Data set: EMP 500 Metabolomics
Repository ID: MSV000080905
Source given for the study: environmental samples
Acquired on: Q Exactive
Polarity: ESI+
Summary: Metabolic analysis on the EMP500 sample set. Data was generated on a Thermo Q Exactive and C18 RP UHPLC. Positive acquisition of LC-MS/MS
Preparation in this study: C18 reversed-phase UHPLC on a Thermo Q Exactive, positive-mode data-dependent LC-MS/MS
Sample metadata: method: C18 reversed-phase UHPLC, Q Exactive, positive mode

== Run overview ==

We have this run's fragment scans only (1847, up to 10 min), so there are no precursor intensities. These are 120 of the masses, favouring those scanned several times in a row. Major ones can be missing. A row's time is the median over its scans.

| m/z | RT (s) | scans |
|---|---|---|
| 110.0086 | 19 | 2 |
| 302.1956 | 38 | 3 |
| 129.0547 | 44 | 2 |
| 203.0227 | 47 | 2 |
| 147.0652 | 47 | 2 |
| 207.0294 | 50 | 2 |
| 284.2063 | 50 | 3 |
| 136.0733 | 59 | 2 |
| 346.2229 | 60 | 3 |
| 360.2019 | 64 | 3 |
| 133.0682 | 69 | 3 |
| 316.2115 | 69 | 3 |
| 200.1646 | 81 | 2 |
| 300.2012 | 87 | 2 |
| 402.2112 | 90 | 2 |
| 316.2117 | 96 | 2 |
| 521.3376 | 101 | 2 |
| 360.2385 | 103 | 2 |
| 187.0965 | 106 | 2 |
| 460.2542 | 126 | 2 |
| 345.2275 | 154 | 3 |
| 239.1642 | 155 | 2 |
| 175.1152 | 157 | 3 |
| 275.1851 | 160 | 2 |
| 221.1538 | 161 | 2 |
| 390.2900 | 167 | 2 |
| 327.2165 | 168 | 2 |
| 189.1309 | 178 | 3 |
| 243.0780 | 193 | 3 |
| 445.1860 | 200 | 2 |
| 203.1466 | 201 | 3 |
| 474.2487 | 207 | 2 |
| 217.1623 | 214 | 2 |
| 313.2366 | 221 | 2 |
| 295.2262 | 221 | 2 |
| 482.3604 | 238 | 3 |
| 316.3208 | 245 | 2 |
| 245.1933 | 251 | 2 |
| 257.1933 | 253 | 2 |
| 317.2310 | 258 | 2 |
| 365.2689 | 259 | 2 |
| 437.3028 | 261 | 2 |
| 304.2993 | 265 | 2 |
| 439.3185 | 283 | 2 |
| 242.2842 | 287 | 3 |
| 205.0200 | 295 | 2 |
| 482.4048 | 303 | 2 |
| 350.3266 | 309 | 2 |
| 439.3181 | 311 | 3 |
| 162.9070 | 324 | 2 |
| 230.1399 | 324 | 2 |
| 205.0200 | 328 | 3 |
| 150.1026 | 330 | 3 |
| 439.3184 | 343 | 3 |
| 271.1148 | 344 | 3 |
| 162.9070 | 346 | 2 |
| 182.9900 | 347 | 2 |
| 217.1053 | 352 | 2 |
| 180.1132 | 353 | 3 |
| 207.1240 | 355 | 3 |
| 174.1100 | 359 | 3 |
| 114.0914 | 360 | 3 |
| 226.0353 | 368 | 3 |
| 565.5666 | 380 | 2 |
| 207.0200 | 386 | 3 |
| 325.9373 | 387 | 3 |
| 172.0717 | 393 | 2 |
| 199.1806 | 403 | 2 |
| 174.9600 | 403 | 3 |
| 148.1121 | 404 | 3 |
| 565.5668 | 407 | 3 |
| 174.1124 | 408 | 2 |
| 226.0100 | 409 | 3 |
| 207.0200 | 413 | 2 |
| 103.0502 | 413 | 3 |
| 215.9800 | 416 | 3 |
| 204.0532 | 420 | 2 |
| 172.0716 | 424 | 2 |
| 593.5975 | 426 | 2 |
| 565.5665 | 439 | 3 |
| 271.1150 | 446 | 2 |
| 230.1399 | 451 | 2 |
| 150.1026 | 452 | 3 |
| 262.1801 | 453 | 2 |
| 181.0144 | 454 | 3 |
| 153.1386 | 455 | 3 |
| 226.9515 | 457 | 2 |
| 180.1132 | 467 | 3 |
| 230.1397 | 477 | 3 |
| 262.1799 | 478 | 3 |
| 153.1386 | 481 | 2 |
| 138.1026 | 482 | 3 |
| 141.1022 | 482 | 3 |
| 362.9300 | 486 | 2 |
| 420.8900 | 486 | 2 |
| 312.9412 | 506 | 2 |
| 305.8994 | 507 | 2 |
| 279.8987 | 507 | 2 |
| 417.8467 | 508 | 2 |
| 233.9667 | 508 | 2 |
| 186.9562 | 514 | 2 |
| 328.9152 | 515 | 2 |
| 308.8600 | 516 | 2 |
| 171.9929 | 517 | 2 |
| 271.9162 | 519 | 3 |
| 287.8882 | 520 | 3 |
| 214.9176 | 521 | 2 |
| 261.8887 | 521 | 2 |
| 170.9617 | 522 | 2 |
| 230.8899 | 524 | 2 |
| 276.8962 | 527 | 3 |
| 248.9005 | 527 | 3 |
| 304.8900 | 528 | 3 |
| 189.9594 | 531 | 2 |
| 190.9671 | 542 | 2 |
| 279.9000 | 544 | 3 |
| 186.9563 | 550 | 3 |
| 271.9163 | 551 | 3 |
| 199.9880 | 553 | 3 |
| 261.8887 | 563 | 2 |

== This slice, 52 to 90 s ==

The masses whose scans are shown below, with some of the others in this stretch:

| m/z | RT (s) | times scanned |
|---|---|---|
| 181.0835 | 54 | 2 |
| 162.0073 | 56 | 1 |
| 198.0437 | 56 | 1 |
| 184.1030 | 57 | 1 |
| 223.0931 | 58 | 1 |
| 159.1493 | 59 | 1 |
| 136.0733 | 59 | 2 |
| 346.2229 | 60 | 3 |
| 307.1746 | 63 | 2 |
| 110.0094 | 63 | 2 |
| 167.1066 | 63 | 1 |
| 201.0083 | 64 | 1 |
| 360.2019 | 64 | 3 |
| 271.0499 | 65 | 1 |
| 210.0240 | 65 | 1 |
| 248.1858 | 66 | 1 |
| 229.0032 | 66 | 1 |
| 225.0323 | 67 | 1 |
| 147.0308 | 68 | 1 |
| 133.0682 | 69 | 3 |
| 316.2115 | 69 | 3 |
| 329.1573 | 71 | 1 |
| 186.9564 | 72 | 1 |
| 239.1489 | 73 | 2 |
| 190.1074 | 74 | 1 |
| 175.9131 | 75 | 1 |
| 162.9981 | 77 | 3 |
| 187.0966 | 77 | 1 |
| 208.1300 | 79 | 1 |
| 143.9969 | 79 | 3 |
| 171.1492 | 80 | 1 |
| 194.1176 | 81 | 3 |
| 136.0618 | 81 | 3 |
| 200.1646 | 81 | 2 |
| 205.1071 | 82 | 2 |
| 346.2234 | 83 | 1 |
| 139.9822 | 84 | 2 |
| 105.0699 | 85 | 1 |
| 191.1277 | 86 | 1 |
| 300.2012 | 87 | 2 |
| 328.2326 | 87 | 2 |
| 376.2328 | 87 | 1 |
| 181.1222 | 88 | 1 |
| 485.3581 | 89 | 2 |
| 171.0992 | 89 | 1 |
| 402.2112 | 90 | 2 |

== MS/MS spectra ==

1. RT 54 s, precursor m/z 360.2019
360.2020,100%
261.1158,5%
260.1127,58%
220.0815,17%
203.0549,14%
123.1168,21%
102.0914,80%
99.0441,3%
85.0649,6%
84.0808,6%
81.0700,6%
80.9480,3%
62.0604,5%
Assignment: Ion C17H30NO7+, likely [M+H]+ of C17H29NO7; structure open. This scan alone may not settle the call. Estimated probability 0.82.
Peak assignments:
62.0604 = C2H8NO+
81.0700 = C6H9+
84.0808 = C5H10N+
85.0649 = C5H9O+
102.0914 = C5H12NO+
123.1168 = C9H15+
203.0549 = C8H11O6+ (C9H19NO lost)
220.0815 = C8H14NO6+ (C9H16O lost)
260.1127 = C11H18NO6+ (C6H12O lost)
360.2020 = precursor
Possible structures for C17H29NO7 [M+H]+ (probability):
CC1(C)CC(OC(=O)CC(CC(=O)O)C(=O)O)CC(C)(C)N1CCO (in silico) (0.11)
not listed (0.89)

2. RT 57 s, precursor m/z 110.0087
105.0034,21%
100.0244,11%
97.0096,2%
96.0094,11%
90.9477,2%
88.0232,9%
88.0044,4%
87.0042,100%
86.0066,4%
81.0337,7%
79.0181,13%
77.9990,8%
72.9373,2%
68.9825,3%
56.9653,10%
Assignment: Reads as magnesium adduct ion (MgC3H4NO2+). Estimated probability 0.94.

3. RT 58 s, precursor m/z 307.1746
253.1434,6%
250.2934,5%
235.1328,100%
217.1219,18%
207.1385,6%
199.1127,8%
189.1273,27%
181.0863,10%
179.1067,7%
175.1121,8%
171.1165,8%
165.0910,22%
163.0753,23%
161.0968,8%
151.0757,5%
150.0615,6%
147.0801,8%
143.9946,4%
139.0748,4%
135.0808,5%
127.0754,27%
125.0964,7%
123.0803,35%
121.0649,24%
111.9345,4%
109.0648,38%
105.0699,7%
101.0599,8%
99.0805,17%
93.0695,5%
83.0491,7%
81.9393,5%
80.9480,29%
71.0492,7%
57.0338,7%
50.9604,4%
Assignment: Ion C14H27O7+, likely [M+H]+ of C14H26O7; structure open. Estimated probability 0.75.
Peak assignments:
57.0338 = C3H5O+
71.0492 = C4H7O+
83.0491 = C5H7O+
93.0695 = C7H9+
99.0805 = C6H11O+
101.0599 = C5H9O2+
105.0699 = C8H9+
109.0648 = C7H9O+
121.0649 = C8H9O+
123.0803 = C8H11O+
125.0964 = C8H13O+ (C6H14O6 lost)
127.0754 = C7H11O2+ (C7H16O5 lost)
135.0808 = C9H11O+
139.0748 = C8H11O2+
147.0801 = C10H11O+
151.0757 = C9H11O2+
161.0968 = C11H13O+
163.0753 = C10H11O2+
165.0910 = C10H13O2+
171.1165 = C13H15+
175.1121 = C12H15O+
179.1067 = C11H15O2+
189.1273 = C13H17O+
207.1385 = C13H19O2+
217.1219 = C14H17O2+
235.1328 = C14H19O3+
253.1434 = C14H21O4+ (3 H2O lost)

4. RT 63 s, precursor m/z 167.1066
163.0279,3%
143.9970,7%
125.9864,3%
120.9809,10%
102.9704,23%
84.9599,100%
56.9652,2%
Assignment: Ion formula probably C10H15O2+. Much of the strong signal is not assigned to this ion.

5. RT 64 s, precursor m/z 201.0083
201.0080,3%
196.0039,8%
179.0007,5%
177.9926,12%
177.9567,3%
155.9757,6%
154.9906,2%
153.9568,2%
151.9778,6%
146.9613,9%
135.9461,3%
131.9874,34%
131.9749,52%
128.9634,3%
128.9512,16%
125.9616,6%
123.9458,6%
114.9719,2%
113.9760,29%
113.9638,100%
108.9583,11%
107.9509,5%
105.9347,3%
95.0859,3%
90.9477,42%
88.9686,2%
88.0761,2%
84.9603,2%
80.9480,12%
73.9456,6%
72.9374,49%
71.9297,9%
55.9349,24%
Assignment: Reads as inorganic or metal-containing ion. Estimated probability 0.80.

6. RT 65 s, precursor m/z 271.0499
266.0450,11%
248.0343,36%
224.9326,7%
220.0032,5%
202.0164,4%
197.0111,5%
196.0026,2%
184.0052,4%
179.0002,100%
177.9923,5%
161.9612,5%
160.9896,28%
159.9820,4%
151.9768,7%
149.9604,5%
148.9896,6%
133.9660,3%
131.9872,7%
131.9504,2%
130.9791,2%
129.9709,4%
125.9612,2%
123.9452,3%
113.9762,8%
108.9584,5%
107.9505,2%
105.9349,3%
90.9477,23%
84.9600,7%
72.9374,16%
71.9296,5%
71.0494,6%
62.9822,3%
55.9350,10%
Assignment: Reads as iron adduct ion (FeC10H17NO4+). Estimated probability 0.86.

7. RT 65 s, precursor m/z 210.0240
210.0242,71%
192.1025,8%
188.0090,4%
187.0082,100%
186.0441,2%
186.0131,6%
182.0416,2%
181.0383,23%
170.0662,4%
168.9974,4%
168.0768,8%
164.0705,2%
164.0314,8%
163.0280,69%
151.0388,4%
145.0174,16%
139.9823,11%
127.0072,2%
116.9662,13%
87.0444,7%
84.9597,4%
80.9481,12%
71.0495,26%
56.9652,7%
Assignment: No confident match or formula.

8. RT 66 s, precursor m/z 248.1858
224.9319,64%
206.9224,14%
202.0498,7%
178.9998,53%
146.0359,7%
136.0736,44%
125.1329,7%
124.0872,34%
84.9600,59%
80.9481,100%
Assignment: Ion formula probably C12H26NO4+. This scan alone may not settle the call. Much of the strong signal is not assigned to this ion.

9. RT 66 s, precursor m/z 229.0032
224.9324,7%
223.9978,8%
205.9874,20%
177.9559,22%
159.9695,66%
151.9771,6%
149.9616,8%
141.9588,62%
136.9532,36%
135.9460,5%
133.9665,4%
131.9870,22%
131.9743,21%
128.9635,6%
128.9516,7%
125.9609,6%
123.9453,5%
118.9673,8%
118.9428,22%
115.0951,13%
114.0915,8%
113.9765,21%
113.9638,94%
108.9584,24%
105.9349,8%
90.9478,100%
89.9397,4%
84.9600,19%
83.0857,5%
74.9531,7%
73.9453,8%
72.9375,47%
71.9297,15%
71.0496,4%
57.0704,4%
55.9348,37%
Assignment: Reads as inorganic or metal-containing ion. Estimated probability 0.80.

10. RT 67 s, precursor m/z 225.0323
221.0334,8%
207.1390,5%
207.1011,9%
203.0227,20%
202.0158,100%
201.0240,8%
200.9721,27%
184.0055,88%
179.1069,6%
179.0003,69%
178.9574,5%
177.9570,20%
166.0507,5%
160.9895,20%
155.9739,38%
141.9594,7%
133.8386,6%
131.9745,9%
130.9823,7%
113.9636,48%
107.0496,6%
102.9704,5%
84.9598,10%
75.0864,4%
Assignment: Reads as iron adduct ion (FeC8H13N2O2+). Estimated probability 0.86.

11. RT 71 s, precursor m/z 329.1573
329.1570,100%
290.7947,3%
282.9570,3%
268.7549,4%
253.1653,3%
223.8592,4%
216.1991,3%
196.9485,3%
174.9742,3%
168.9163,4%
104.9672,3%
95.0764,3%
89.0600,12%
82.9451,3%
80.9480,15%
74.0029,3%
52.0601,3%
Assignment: Ion formula probably C14H26NaO7+. This ion alone may not settle the call.

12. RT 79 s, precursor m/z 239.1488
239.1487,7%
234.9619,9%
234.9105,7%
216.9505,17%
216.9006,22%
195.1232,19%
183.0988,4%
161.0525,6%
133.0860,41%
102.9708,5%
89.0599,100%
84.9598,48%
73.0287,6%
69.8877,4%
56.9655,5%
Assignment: [M+H]+ of C10H22O6; probably pentaethylene glycol, OCCOCCOCCOCCOCCO or a near isomer. Estimated probability 0.81.
Peak assignments:
73.0287 = C3H5O2+
89.0599 = C4H9O2+ (C6H14O4 lost)
133.0860 = C6H13O3+ (C4H10O3 lost)
195.1232 = C8H19O5+ (C2H4O lost)
239.1487 = precursor
Possible structures for C10H22O6 [M+H]+ (probability):
pentaethylene glycol, OCCOCCOCCOCCOCCO (0.43)
not listed (0.57)

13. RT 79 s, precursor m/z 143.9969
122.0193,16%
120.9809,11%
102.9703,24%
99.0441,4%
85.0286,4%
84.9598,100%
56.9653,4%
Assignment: Reads as inorganic or metal-containing ion. Estimated probability 0.80.

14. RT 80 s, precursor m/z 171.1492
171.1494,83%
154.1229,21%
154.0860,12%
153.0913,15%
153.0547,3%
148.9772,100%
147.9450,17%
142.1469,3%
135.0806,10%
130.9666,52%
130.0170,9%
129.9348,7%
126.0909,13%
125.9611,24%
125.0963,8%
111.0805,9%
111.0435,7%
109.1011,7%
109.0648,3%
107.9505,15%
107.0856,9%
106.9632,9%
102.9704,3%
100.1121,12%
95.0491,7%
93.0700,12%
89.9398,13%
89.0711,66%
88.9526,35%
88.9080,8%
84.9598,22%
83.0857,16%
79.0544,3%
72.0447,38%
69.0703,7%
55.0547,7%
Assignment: Ion formula C9H19N2O+; adduct and structure open. This scan alone may not settle the call. Much of the strong signal is not assigned to this ion.

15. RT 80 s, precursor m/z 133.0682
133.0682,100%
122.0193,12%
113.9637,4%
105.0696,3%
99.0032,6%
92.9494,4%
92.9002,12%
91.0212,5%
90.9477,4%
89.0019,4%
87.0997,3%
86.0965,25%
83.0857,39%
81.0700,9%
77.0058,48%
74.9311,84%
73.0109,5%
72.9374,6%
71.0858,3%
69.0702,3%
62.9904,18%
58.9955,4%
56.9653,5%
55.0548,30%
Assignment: Precursor loses C4H8 to 77.0058. Low-mass fragments fit 83.0857 C6H11+, 55.0548 C4H7+.

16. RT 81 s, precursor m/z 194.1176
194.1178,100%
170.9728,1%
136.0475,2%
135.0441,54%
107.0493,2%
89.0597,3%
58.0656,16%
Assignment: Ion C11H16NO2+, likely [M]+ of C11H16NO2; structure open. Estimated probability 0.88.
Peak assignments:
58.0656 = C3H8N+ (C8H8O2 lost)
107.0493 = C7H7O+ (C4H9NO lost)
135.0441 = C8H7O2+ (C3H9N lost)
194.1178 = precursor
Possible structures for C11H16NO2 [M]+ (probability):
(4-carboxyphenyl)methyl-trimethylazanium, C[N+](C)(C)Cc1ccc(C(=O)O)cc1 (0.57)
(3-carboxyphenyl)methyl-trimethylazanium, C[N+](C)(C)Cc1cccc(C(=O)O)c1 (0.06)
not listed (0.37)

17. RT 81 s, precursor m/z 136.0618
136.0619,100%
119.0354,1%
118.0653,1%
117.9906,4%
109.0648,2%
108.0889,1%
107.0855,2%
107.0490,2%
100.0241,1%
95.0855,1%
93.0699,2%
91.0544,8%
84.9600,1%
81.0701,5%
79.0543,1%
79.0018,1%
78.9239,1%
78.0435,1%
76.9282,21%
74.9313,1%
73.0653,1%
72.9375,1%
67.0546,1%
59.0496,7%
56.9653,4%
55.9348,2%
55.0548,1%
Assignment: Ion formula probably C5H6N5+. This scan alone may not settle the call.

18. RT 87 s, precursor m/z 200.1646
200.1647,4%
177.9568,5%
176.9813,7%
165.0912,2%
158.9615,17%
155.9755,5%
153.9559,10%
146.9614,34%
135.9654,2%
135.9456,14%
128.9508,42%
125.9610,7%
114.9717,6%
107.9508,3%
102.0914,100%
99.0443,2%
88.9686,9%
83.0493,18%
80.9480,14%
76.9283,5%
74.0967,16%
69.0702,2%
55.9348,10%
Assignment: Ion formula C11H22NO2+; adduct and structure open. Much of the strong signal is not assigned to this ion.

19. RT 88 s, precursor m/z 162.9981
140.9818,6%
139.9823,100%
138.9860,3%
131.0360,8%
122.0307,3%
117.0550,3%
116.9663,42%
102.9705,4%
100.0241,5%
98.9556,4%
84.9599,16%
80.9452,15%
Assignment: Reads as inorganic or metal-containing ion. Estimated probability 0.80.

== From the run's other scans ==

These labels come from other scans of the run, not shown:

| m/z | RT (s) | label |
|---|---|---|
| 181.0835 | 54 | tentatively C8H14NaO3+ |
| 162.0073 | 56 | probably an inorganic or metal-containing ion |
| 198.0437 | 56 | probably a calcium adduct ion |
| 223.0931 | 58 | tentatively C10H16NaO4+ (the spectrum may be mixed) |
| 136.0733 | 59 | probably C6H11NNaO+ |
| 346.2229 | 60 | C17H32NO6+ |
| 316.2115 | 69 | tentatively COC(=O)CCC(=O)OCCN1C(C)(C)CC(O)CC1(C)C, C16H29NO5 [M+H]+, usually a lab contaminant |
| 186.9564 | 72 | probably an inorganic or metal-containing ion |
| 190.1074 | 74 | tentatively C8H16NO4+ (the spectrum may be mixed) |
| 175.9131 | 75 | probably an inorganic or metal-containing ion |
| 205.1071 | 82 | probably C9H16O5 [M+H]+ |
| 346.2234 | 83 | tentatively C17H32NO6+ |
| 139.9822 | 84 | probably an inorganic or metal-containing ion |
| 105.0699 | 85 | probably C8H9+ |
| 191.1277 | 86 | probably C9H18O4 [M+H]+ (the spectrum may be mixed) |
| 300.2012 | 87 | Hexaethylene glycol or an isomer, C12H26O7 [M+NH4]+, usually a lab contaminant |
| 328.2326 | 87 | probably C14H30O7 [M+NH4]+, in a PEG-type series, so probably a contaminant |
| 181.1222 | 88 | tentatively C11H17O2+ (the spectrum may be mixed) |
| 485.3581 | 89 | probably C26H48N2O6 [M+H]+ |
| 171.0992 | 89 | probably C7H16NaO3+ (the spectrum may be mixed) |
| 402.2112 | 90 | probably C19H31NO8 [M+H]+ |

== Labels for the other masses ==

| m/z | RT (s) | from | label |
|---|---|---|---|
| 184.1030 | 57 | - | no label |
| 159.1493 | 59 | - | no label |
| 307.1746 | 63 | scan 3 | probably C14H26O7 [M+H]+ |
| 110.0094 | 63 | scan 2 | probably a magnesium adduct ion |
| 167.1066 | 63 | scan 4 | tentatively C10H15O2+ (the spectrum may be mixed) |
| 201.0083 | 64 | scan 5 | probably an inorganic or metal-containing ion |
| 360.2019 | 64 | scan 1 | probably C17H29NO7 [M+H]+ |
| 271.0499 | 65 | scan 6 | probably an iron adduct ion |
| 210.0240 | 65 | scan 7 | no label |
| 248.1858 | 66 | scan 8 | tentatively C12H26NO4+ (the spectrum may be mixed) |
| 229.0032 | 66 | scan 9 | probably an inorganic or metal-containing ion |
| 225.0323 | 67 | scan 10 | probably an iron adduct ion |
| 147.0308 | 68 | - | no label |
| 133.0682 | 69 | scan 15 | no label |
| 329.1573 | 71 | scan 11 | tentatively C14H26NaO7+ |
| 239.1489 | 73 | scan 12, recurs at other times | likely pentaethylene glycol or an isomer, C10H22O6 [M+H]+, usually a lab contaminant (perhaps background, or a peak's tail) |
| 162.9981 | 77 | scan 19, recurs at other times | probably an inorganic or metal-containing ion (perhaps background, or a peak's tail) |
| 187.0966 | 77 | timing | probably [M+H-H2O]+ of the molecule that gives 205.1071 (C9H16O5) |
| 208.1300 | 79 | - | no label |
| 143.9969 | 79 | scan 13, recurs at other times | probably an inorganic or metal-containing ion (perhaps background, or a peak's tail) |
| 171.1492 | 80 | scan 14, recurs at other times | probably C9H19N2O+ (the spectrum may be mixed) (perhaps background, or a peak's tail) |
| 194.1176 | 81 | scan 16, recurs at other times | probably C11H16NO2 [M]+ (perhaps background, or a peak's tail) |
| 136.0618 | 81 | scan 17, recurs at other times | tentatively C5H6N5+ (perhaps background, or a peak's tail) |
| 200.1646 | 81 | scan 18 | probably C11H22NO2+ (the spectrum may be mixed) |
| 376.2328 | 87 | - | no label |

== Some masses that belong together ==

- At 82 s, 2 masses probably come from one molecule, C9H16O5: 205.1071 [M+H]+ and 187.0966 [M+H-H2O]+.